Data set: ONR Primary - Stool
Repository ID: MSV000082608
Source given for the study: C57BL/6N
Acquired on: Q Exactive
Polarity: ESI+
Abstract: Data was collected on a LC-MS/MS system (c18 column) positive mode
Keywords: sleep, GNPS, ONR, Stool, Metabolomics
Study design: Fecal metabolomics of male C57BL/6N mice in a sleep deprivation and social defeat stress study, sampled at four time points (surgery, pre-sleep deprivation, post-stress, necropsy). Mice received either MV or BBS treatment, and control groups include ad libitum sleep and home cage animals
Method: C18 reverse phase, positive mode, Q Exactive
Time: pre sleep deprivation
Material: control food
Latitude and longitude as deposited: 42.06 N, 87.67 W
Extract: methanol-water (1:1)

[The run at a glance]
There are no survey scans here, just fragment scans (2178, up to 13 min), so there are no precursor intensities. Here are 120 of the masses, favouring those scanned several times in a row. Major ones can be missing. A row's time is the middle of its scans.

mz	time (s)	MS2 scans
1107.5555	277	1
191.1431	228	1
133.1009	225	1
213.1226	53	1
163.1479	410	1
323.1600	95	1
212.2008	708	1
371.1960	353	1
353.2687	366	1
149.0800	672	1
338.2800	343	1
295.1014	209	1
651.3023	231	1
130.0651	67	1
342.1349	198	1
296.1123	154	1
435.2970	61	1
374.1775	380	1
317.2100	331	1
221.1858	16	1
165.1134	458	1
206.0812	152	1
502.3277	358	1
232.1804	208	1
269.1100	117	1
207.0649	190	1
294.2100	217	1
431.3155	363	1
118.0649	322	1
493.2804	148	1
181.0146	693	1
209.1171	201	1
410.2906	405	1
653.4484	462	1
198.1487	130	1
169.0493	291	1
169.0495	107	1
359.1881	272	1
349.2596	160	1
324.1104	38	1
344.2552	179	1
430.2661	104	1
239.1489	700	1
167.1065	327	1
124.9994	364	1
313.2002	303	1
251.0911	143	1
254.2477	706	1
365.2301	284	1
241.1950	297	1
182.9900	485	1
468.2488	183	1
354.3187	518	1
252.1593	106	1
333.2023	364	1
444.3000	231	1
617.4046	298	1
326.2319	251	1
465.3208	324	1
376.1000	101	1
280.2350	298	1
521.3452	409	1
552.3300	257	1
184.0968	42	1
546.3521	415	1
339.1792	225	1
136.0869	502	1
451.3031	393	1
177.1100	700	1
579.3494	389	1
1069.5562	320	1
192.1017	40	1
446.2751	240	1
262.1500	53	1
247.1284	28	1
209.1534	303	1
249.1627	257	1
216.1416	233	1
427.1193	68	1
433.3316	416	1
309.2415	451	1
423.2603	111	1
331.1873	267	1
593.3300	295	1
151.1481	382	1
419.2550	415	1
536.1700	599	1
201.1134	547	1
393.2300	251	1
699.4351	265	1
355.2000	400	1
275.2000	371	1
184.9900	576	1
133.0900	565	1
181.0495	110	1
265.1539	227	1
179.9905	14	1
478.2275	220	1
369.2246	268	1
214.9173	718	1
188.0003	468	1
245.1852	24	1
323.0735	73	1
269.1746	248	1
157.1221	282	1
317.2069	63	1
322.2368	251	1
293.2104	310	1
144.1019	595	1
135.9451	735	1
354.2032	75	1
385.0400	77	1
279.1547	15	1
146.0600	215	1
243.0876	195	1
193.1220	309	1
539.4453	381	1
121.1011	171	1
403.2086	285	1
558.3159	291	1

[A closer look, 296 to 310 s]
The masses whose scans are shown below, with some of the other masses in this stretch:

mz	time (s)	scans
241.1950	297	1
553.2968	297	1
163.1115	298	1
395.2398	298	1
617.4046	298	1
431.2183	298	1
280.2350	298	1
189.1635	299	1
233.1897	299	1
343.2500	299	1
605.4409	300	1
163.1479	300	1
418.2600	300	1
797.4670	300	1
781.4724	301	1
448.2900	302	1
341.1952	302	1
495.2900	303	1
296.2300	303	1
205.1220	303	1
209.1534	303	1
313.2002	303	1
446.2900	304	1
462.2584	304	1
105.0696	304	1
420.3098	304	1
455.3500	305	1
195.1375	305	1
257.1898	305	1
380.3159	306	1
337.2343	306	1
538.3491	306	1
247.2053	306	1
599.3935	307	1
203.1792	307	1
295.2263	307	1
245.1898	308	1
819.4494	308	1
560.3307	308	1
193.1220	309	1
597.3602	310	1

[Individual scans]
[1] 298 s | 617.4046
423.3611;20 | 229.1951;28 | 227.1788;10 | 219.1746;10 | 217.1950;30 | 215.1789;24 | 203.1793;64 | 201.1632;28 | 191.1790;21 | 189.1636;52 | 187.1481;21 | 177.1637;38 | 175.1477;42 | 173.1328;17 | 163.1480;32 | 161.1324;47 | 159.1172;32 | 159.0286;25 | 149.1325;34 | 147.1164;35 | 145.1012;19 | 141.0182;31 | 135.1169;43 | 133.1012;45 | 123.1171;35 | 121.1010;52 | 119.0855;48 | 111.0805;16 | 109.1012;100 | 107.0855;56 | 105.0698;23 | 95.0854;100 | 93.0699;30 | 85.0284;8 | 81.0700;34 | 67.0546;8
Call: Ion formula C36H57O8+; adduct and structure open. Estimated probability 1.00.
Ranked candidates for C36H58O9 [M+H-H2O]+: soyasapogenol B 3-O-beta-glucuronide, CC1(C)CC(O)C2(C)CCC3(C)C(=CCC4C5(C)CCC(OC6OC(C(=O)O)C(O)C(O)C6O)C(C)(CO)C5CCC43C)C2C1: 0.22; other: 0.78
Peak formulas, by exact mass: 67.0546: C5H7+; 81.0700: C6H9+; 85.0284: C4H5O2+; 93.0699: C7H9+; 95.0854: C7H11+; 105.0698: C8H9+; 107.0855: C8H11+; 109.1012: C8H13+; 111.0805: C7H11O+; 119.0855: C9H11+; 121.1010: C9H13+; 123.1171: C9H15+; 133.1012: C10H13+; 135.1169: C10H15+; 141.0182: C6H5O4+; 145.1012: C11H13+; 147.1164: C11H15+; 149.1325: C11H17+; 159.0286: C6H7O5+; 159.1172: C12H15+; 161.1324: C12H17+; 163.1480: C12H19+; 173.1328: C13H17+; 175.1477: C13H19+; 177.1637: C13H21+; 187.1481: C14H19+; 189.1636: C14H21+; 191.1790: C14H23+; 201.1632: C15H21+; 203.1793: C15H23+; 215.1789: C16H23+; 217.1950: C16H25+; 219.1746: C15H23O+; 227.1788: C17H23+; 229.1951: C17H25+; 423.3611: C30H47O+

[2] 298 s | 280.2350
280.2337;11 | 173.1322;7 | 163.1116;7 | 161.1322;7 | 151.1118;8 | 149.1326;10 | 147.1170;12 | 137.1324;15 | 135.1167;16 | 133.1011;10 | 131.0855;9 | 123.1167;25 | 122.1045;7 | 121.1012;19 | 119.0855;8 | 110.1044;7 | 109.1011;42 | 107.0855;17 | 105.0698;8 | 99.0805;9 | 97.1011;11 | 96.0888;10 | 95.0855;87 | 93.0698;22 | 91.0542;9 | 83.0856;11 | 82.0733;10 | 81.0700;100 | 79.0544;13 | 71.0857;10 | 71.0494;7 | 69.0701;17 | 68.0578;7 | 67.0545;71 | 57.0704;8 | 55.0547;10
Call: Ion formula C18H31O2+; adduct and structure open. Estimated probability 0.96. Class: Fatty Acyls. What was isolated is the M+1 isotope of that ion.

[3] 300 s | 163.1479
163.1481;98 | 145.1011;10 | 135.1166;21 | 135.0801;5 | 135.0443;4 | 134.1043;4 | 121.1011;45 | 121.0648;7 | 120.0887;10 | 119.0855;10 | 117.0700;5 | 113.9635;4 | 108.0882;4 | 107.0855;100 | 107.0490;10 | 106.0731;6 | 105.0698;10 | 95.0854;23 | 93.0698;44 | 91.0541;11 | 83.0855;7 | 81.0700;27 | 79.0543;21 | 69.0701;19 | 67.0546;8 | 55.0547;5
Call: Ion formula C12H19+; adduct and structure open. Estimated probability 1.00.
Peak formulas, by exact mass: 55.0547: C4H7+; 67.0546: C5H7+; 69.0701: C5H9+; 79.0543: C6H7+; 81.0700: C6H9+; 83.0855: C6H11+; 91.0541: C7H7+; 93.0698: C7H9+; 95.0854: C7H11+; 105.0698: C8H9+; 107.0855: C8H11+; 119.0855: C9H11+; 121.1011: C9H13+; 135.1166: C10H15+; 163.1481: C12H19+ precursor

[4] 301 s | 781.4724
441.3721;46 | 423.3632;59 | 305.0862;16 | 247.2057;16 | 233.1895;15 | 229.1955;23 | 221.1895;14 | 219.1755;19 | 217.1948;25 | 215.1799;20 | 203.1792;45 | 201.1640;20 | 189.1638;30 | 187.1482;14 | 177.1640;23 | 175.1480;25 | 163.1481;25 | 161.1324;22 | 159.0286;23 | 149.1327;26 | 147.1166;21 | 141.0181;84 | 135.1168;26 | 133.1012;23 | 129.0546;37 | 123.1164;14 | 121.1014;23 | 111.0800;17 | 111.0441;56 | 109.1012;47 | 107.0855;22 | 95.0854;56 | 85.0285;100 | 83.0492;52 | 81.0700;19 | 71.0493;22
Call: Fragments with one fitting formula: 163.1481 C12H19+, 161.1324 C12H17+, 159.0286 C6H7O5+, 149.1327 C11H17+, 147.1166 C11H15+, 141.0181 C6H5O4+, 135.1168 C10H15+, 133.1012 C10H13+, 129.0546 C6H9O3+, 123.1164 C9H15+, 121.1014 C9H13+, 111.0800 C7H11O+, 111.0441 C6H7O2+, 109.1012 C8H13+, 107.0855 C8H11+, 95.0854 C7H11+, 85.0285 C4H5O2+, 83.0492 C5H7O+, 81.0700 C6H9+, 71.0493 C4H7O+.

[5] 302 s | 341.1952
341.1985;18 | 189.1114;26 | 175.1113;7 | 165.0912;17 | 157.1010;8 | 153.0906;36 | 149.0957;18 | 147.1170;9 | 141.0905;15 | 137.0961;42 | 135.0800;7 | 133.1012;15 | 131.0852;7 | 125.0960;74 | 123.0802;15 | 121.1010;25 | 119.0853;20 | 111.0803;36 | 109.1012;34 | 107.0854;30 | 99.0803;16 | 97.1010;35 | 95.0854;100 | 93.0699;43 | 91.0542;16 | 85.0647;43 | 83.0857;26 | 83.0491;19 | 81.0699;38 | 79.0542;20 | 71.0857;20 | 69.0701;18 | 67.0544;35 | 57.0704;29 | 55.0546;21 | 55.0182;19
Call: Ion formula probably C18H29O6+. Possibly formed in the source. Estimated probability 0.68.
Peak formulas, by exact mass: 55.0182: C3H3O+; 55.0546: C4H7+; 57.0704: C4H9+; 67.0544: C5H7+; 69.0701: C5H9+; 71.0857: C5H11+; 79.0542: C6H7+; 81.0699: C6H9+; 83.0491: C5H7O+; 83.0857: C6H11+; 85.0647: C5H9O+; 91.0542: C7H7+; 93.0699: C7H9+; 95.0854: C7H11+; 97.1010: C7H13+; 99.0803: C6H11O+; 107.0854: C8H11+; 109.1012: C8H13+; 111.0803: C7H11O+; 119.0853: C9H11+; 121.1010: C9H13+; 123.0802: C8H11O+; 125.0960: C8H13O+; 131.0852: C10H11+; 133.1012: C10H13+; 135.0800: C9H11O+; 137.0961: C9H13O+; 141.0905: C8H13O2+; 147.1170: C11H15+; 149.0957: C10H13O+; 153.0906: C9H13O2+; 157.1010: C12H13+; 165.0912: C10H13O2+; 175.1113: C12H15O+; 189.1114: C9H17O4+; 341.1985: C18H29O6+ precursor

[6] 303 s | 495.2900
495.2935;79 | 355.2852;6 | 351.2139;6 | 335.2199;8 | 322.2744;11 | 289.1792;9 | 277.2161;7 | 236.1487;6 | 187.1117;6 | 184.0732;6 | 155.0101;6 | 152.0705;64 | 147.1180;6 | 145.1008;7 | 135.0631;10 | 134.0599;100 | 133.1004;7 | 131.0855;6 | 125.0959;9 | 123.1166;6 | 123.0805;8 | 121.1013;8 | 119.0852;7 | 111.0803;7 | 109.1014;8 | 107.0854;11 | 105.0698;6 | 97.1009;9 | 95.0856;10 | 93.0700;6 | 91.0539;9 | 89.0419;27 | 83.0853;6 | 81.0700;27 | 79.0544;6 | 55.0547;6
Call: Fragments with one fitting formula: 152.0705 C8H10NO2+, 145.1008 C11H13+, 131.0855 C10H11+, 125.0959 C8H13O+, 123.1166 C9H15+, 123.0805 C8H11O+, 121.1013 C9H13+, 119.0852 C9H11+, 111.0803 C7H11O+, 109.1014 C8H13+, 107.0854 C8H11+, 105.0698 C8H9+, 97.1009 C7H13+, 95.0856 C7H11+, 93.0700 C7H9+, 91.0539 C7H7+, 83.0853 C6H11+, 81.0700 C6H9+, 79.0544 C6H7+, 55.0547 C4H7+.

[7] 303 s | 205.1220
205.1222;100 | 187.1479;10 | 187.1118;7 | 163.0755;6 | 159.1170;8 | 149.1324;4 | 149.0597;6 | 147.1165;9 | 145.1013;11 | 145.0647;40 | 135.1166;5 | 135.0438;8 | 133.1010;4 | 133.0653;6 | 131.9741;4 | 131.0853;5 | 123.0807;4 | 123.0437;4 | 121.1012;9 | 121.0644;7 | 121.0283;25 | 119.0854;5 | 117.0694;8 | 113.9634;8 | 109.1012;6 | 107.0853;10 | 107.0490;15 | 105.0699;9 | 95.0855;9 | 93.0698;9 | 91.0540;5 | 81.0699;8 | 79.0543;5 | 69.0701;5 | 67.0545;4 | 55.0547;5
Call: Ion formula C13H17O2+; adduct and structure open. Estimated probability 0.99.
Peak formulas, by exact mass: 55.0547: C4H7+; 67.0545: C5H7+; 69.0701: C5H9+; 79.0543: C6H7+; 81.0699: C6H9+; 91.0540: C7H7+; 93.0698: C7H9+; 95.0855: C7H11+; 105.0699: C8H9+; 107.0490: C7H7O+; 107.0853: C8H11+; 109.1012: C8H13+; 117.0694: C9H9+; 119.0854: C9H11+; 121.0283: C7H5O2+; 121.0644: C8H9O+; 121.1012: C9H13+; 123.0437: C7H7O2+; 123.0807: C8H11O+; 131.0853: C10H11+; 133.0653: C9H9O+; 133.1010: C10H13+; 135.0438: C8H7O2+; 135.1166: C10H15+; 145.0647: C10H9O+; 145.1013: C11H13+; 147.1165: C11H15+; 149.0597: C9H9O2+; 149.1324: C11H17+; 159.1170: C12H15+; 163.0755: C10H11O2+; 187.1118: C13H15O+; 205.1222: C13H17O2+ precursor

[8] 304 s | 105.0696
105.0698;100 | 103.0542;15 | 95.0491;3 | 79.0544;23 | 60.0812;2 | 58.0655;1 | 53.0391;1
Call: Ion formula C8H9+; adduct and structure open. Estimated probability 1.00.
Peak formulas, by exact mass: 53.0391: C4H5+; 79.0544: C6H7+; 105.0698: C8H9+ precursor

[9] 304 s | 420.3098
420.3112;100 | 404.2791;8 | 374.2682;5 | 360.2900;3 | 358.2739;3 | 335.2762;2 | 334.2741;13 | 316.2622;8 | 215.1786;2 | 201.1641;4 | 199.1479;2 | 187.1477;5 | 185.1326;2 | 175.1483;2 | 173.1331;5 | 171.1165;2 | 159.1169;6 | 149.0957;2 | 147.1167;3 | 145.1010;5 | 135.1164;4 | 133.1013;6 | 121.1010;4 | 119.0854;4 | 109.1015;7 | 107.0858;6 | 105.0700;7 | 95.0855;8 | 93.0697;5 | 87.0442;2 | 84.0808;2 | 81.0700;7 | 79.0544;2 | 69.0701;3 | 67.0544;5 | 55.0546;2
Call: Ion formula C25H42NO4+; adduct and structure open. Estimated probability 1.00.
Peak formulas, by exact mass: 55.0546: C4H7+; 67.0544: C5H7+; 69.0701: C5H9+; 79.0544: C6H7+; 81.0700: C6H9+; 84.0808: C5H10N+; 87.0442: C4H7O2+; 93.0697: C7H9+; 95.0855: C7H11+; 105.0700: C8H9+; 107.0858: C8H11+; 109.1015: C8H13+; 119.0854: C9H11+; 121.1010: C9H13+; 133.1013: C10H13+; 135.1164: C10H15+; 145.1010: C11H13+; 147.1167: C11H15+; 149.0957: C10H13O+; 159.1169: C12H15+; 171.1165: C13H15+; 173.1331: C13H17+; 175.1483: C13H19+; 185.1326: C14H17+; 187.1477: C14H19+; 199.1479: C15H19+; 201.1641: C15H21+; 215.1786: C16H23+; 316.2622: C21H34NO+; 334.2741: C21H36NO2+; 358.2739: C23H36NO2+; 360.2900: C23H38NO2+; 374.2682: C23H36NO3+; 404.2791: C24H38NO4+; 420.3112: C25H42NO4+ precursor

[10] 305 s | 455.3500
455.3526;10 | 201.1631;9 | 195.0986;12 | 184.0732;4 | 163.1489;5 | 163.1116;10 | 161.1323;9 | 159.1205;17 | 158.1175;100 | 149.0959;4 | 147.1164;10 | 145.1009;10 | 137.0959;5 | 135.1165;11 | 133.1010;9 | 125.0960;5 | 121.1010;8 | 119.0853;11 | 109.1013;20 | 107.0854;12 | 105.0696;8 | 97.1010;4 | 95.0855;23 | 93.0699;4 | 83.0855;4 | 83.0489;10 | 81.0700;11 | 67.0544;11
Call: Ion formula probably C30H47O3+. Some main peaks are unassigned, so the spectrum may be mixed.

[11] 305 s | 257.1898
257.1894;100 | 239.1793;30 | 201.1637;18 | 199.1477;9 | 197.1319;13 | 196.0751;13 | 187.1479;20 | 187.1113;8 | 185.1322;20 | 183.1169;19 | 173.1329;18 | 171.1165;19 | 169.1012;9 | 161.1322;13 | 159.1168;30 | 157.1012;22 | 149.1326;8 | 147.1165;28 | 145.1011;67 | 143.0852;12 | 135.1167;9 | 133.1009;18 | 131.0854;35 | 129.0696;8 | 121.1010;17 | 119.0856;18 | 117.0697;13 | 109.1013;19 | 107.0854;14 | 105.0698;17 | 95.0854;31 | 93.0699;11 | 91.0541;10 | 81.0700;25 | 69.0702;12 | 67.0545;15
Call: Ion formula C18H25O+; adduct and structure open. Estimated probability 1.00.
Peak formulas, by exact mass: 67.0545: C5H7+; 69.0702: C5H9+; 81.0700: C6H9+; 91.0541: C7H7+; 93.0699: C7H9+; 95.0854: C7H11+; 105.0698: C8H9+; 107.0854: C8H11+; 109.1013: C8H13+; 117.0697: C9H9+; 119.0856: C9H11+; 121.1010: C9H13+; 129.0696: C10H9+; 131.0854: C10H11+; 133.1009: C10H13+; 135.1167: C10H15+; 143.0852: C11H11+; 145.1011: C11H13+; 147.1165: C11H15+; 149.1326: C11H17+; 157.1012: C12H13+; 159.1168: C12H15+; 161.1322: C12H17+; 169.1012: C13H13+; 171.1165: C13H15+; 173.1329: C13H17+; 183.1169: C14H15+; 185.1322: C14H17+; 187.1113: C13H15O+; 187.1479: C14H19+; 197.1319: C15H17+; 199.1477: C15H19+; 201.1637: C15H21+; 239.1793: C18H23+; 257.1894: C18H25O+ precursor

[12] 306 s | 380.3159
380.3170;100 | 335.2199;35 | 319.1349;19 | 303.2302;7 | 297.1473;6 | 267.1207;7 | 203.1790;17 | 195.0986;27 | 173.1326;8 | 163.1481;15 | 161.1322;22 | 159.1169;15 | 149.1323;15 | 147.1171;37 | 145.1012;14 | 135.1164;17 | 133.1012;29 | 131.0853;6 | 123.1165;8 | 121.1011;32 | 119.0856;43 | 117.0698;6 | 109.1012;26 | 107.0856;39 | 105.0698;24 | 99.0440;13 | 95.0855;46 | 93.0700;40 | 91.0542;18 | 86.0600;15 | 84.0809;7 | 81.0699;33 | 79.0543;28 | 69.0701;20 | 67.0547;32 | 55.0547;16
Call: Ion formula C23H42NO3+; adduct and structure open. Estimated probability 0.99.
Peak formulas, by exact mass: 55.0547: C4H7+; 67.0547: C5H7+; 69.0701: C5H9+; 79.0543: C6H7+; 81.0699: C6H9+; 84.0809: C5H10N+; 86.0600: C4H8NO+; 91.0542: C7H7+; 93.0700: C7H9+; 95.0855: C7H11+; 99.0440: C5H7O2+; 105.0698: C8H9+; 107.0856: C8H11+; 109.1012: C8H13+; 117.0698: C9H9+; 119.0856: C9H11+; 121.1011: C9H13+; 123.1165: C9H15+; 131.0853: C10H11+; 133.1012: C10H13+; 135.1164: C10H15+; 145.1012: C11H13+; 147.1171: C11H15+; 149.1323: C11H17+; 159.1169: C12H15+; 161.1322: C12H17+; 163.1481: C12H19+; 173.1326: C13H17+; 203.1790: C15H23+; 380.3170: C23H42NO3+ precursor

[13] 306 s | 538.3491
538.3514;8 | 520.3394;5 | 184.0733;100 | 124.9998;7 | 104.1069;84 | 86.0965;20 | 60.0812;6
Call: [M+H]+ of LPC 18:1;O, C26H52NO8P. Estimated probability 0.91.
Peak formulas, by exact mass: 60.0812: C3H10N+; 86.0965: C5H12N+; 104.1069: C5H14NO+; 124.9998: C2H6O4P+; 184.0733: C5H15NO4P+; 520.3394: C26H51NO7P+; 538.3514: C26H53NO8P+ precursor

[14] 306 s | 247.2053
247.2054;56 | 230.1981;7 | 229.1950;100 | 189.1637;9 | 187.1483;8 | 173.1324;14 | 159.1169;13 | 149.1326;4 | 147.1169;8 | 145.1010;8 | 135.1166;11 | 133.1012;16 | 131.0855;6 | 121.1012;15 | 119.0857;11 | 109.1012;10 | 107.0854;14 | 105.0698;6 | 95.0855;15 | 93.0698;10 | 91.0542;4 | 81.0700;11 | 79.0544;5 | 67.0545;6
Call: Ion formula C17H27O+; adduct and structure open. Estimated probability 1.00.
Peak formulas, by exact mass: 67.0545: C5H7+; 79.0544: C6H7+; 81.0700: C6H9+; 91.0542: C7H7+; 93.0698: C7H9+; 95.0855: C7H11+; 105.0698: C8H9+; 107.0854: C8H11+; 109.1012: C8H13+; 119.0857: C9H11+; 121.1012: C9H13+; 131.0855: C10H11+; 133.1012: C10H13+; 135.1166: C10H15+; 145.1010: C11H13+; 147.1169: C11H15+; 149.1326: C11H17+; 159.1169: C12H15+; 173.1324: C13H17+; 187.1483: C14H19+; 189.1637: C14H21+; 229.1950: C17H25+; 247.2054: C17H27O+ precursor

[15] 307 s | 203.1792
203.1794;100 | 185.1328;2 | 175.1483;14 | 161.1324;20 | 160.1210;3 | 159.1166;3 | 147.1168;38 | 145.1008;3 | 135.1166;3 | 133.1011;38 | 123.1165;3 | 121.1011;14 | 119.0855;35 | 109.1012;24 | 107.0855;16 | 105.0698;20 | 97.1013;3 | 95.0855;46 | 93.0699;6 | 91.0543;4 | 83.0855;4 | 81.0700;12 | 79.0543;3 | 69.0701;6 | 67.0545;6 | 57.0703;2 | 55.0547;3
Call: Ion formula C15H23+; adduct and structure open. Estimated probability 1.00.
Peak formulas, by exact mass: 55.0547: C4H7+; 57.0703: C4H9+; 67.0545: C5H7+; 69.0701: C5H9+; 79.0543: C6H7+; 81.0700: C6H9+; 83.0855: C6H11+; 91.0543: C7H7+; 93.0699: C7H9+; 95.0855: C7H11+; 97.1013: C7H13+; 105.0698: C8H9+; 107.0855: C8H11+; 109.1012: C8H13+; 119.0855: C9H11+; 121.1011: C9H13+; 123.1165: C9H15+; 133.1011: C10H13+; 135.1166: C10H15+; 145.1008: C11H13+; 147.1168: C11H15+; 159.1166: C12H15+; 161.1324: C12H17+; 175.1483: C13H19+; 203.1794: C15H23+ precursor

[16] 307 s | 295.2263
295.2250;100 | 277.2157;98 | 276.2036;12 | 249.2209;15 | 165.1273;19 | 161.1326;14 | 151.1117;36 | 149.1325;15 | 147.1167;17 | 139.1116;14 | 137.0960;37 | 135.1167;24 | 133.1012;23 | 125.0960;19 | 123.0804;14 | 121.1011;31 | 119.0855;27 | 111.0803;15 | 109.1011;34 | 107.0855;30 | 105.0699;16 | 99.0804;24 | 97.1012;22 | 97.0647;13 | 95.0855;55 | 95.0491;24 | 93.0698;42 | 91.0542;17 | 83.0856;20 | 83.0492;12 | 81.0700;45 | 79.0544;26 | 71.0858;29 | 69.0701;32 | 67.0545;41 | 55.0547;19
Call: Ion formula C18H31O3+; adduct and structure open. Estimated probability 1.00.
Peak formulas, by exact mass: 55.0547: C4H7+; 67.0545: C5H7+; 69.0701: C5H9+; 71.0858: C5H11+; 79.0544: C6H7+; 81.0700: C6H9+; 83.0492: C5H7O+; 83.0856: C6H11+; 91.0542: C7H7+; 93.0698: C7H9+; 95.0491: C6H7O+; 95.0855: C7H11+; 97.0647: C6H9O+; 97.1012: C7H13+; 99.0804: C6H11O+; 105.0699: C8H9+; 107.0855: C8H11+; 109.1011: C8H13+; 111.0803: C7H11O+; 119.0855: C9H11+; 121.1011: C9H13+; 123.0804: C8H11O+; 125.0960: C8H13O+; 133.1012: C10H13+; 135.1167: C10H15+; 137.0960: C9H13O+; 139.1116: C9H15O+; 147.1167: C11H15+; 149.1325: C11H17+; 151.1117: C10H15O+; 161.1326: C12H17+; 165.1273: C11H17O+; 249.2209: C17H29O+; 277.2157: C18H29O2+; 295.2250: C18H31O3+ precursor

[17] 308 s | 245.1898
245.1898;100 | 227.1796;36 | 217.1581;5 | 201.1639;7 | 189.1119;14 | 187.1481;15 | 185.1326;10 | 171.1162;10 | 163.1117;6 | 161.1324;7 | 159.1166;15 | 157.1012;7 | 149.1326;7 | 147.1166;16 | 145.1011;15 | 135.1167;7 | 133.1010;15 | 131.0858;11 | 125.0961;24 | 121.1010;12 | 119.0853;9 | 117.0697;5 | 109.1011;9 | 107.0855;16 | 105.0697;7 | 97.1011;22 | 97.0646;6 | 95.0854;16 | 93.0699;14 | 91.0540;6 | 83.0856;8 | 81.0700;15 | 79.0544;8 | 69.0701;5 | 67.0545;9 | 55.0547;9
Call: Ion formula C17H25O+; adduct and structure open. Estimated probability 1.00.
Peak formulas, by exact mass: 55.0547: C4H7+; 67.0545: C5H7+; 69.0701: C5H9+; 79.0544: C6H7+; 81.0700: C6H9+; 83.0856: C6H11+; 91.0540: C7H7+; 93.0699: C7H9+; 95.0854: C7H11+; 97.0646: C6H9O+; 97.1011: C7H13+; 105.0697: C8H9+; 107.0855: C8H11+; 109.1011: C8H13+; 117.0697: C9H9+; 119.0853: C9H11+; 121.1010: C9H13+; 125.0961: C8H13O+; 131.0858: C10H11+; 133.1010: C10H13+; 135.1167: C10H15+; 145.1011: C11H13+; 147.1166: C11H15+; 149.1326: C11H17+; 157.1012: C12H13+; 159.1166: C12H15+; 161.1324: C12H17+; 163.1117: C11H15O+; 171.1162: C13H15+; 185.1326: C14H17+; 187.1481: C14H19+; 201.1639: C15H21+; 217.1581: C15H21O+; 227.1796: C17H23+; 245.1898: C17H25O+ precursor

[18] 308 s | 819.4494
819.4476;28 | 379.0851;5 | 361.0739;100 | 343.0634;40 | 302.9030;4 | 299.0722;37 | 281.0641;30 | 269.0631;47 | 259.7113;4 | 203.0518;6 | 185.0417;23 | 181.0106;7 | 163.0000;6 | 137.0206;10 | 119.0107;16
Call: Likely formula C42H68O14 ([M+Na]+, ion C42H68NaO14+). Estimated probability 0.99. Class: Prenol lipids.
Ranked candidates for C42H68O14 [M+Na]+: Soyasaponin III, CC1(C)CC(O)C2(C)CCC3(C)C(=CCC4C5(C)CCC(OC6OC(C(=O)O)C(O)C(O)C6OC6OC(CO)C(O)C(O)C6O)C(C)(CO)C5CCC43C)C2C1: 0.47; CC1(C)CCC2(CO)C(O)CC3(C)C(=CCC4C5(C)CCC(OC6OC(C(=O)O)C(O)C(O)C6OC6OC(CO)C(O)C(O)C6O)C(C)(C)C5CCC43C)C2C1: 0.05; CC1(C)CCC2(C(=O)O)CCC3(C)C(CCC4C5(C)CCCC(C)(OC6OC(C(=O)O)C(O)C(O)C6OC6OC(CO)C(O)C(O)C6O)C5CCC43C)C2(C)C1: 0.04; other: 0.44
Peak formulas, by exact mass: 119.0107: C5H4NaO2+; 137.0206: C5H6NaO3+; 163.0000: C6H4NaO4+; 181.0106: C6H6NaO5+; 185.0417: C6H10NaO5+; 203.0518: C6H12NaO6+; 269.0631: C10H14NaO7+; 343.0634: C12H16NaO10+; 361.0739: C12H18NaO11+; 379.0851: C12H20NaO12+; 819.4476: C42H68NaO14+ precursor

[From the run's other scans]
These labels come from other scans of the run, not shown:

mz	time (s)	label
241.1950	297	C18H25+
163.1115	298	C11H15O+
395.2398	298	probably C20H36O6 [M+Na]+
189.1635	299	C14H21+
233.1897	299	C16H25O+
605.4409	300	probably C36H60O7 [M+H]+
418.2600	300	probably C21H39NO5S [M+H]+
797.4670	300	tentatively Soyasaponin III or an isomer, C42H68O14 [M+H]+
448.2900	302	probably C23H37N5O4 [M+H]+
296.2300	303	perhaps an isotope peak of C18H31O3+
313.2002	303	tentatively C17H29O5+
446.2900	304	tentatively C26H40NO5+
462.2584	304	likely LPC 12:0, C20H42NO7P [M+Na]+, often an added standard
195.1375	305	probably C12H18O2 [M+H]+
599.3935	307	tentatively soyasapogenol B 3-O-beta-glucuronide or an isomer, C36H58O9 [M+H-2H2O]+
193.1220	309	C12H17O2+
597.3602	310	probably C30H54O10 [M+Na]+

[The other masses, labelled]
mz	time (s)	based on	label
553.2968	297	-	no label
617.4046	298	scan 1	C36H57O8+
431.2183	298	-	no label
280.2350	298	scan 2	perhaps an isotope peak of C18H31O2+
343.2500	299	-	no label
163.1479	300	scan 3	C12H19+
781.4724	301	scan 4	no label
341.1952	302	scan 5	tentatively C18H29O6+
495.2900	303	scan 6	no label
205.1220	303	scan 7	C13H17O2+
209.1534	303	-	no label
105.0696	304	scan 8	C8H9+
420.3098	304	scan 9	C25H42NO4+
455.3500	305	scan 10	tentatively C30H47O3+ (the spectrum may be mixed)
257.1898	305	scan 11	C18H25O+
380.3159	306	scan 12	C23H42NO3+
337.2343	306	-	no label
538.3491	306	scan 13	LPC 18:1;O, C26H52NO8P [M+H]+
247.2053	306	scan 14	C17H27O+
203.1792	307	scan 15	C15H23+
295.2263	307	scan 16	C18H31O3+
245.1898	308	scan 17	C17H25O+
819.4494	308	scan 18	probably C42H68O14 [M+Na]+
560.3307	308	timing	probably [M+Na]+ of the molecule that gives 538.3491 (LPC 18:1;O)

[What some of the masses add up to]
- At 306 s, 2 masses probably come from one molecule, LPC 18:1;O (C26H52NO8P): 538.3491 [M+H]+ and 560.3307 [M+Na]+.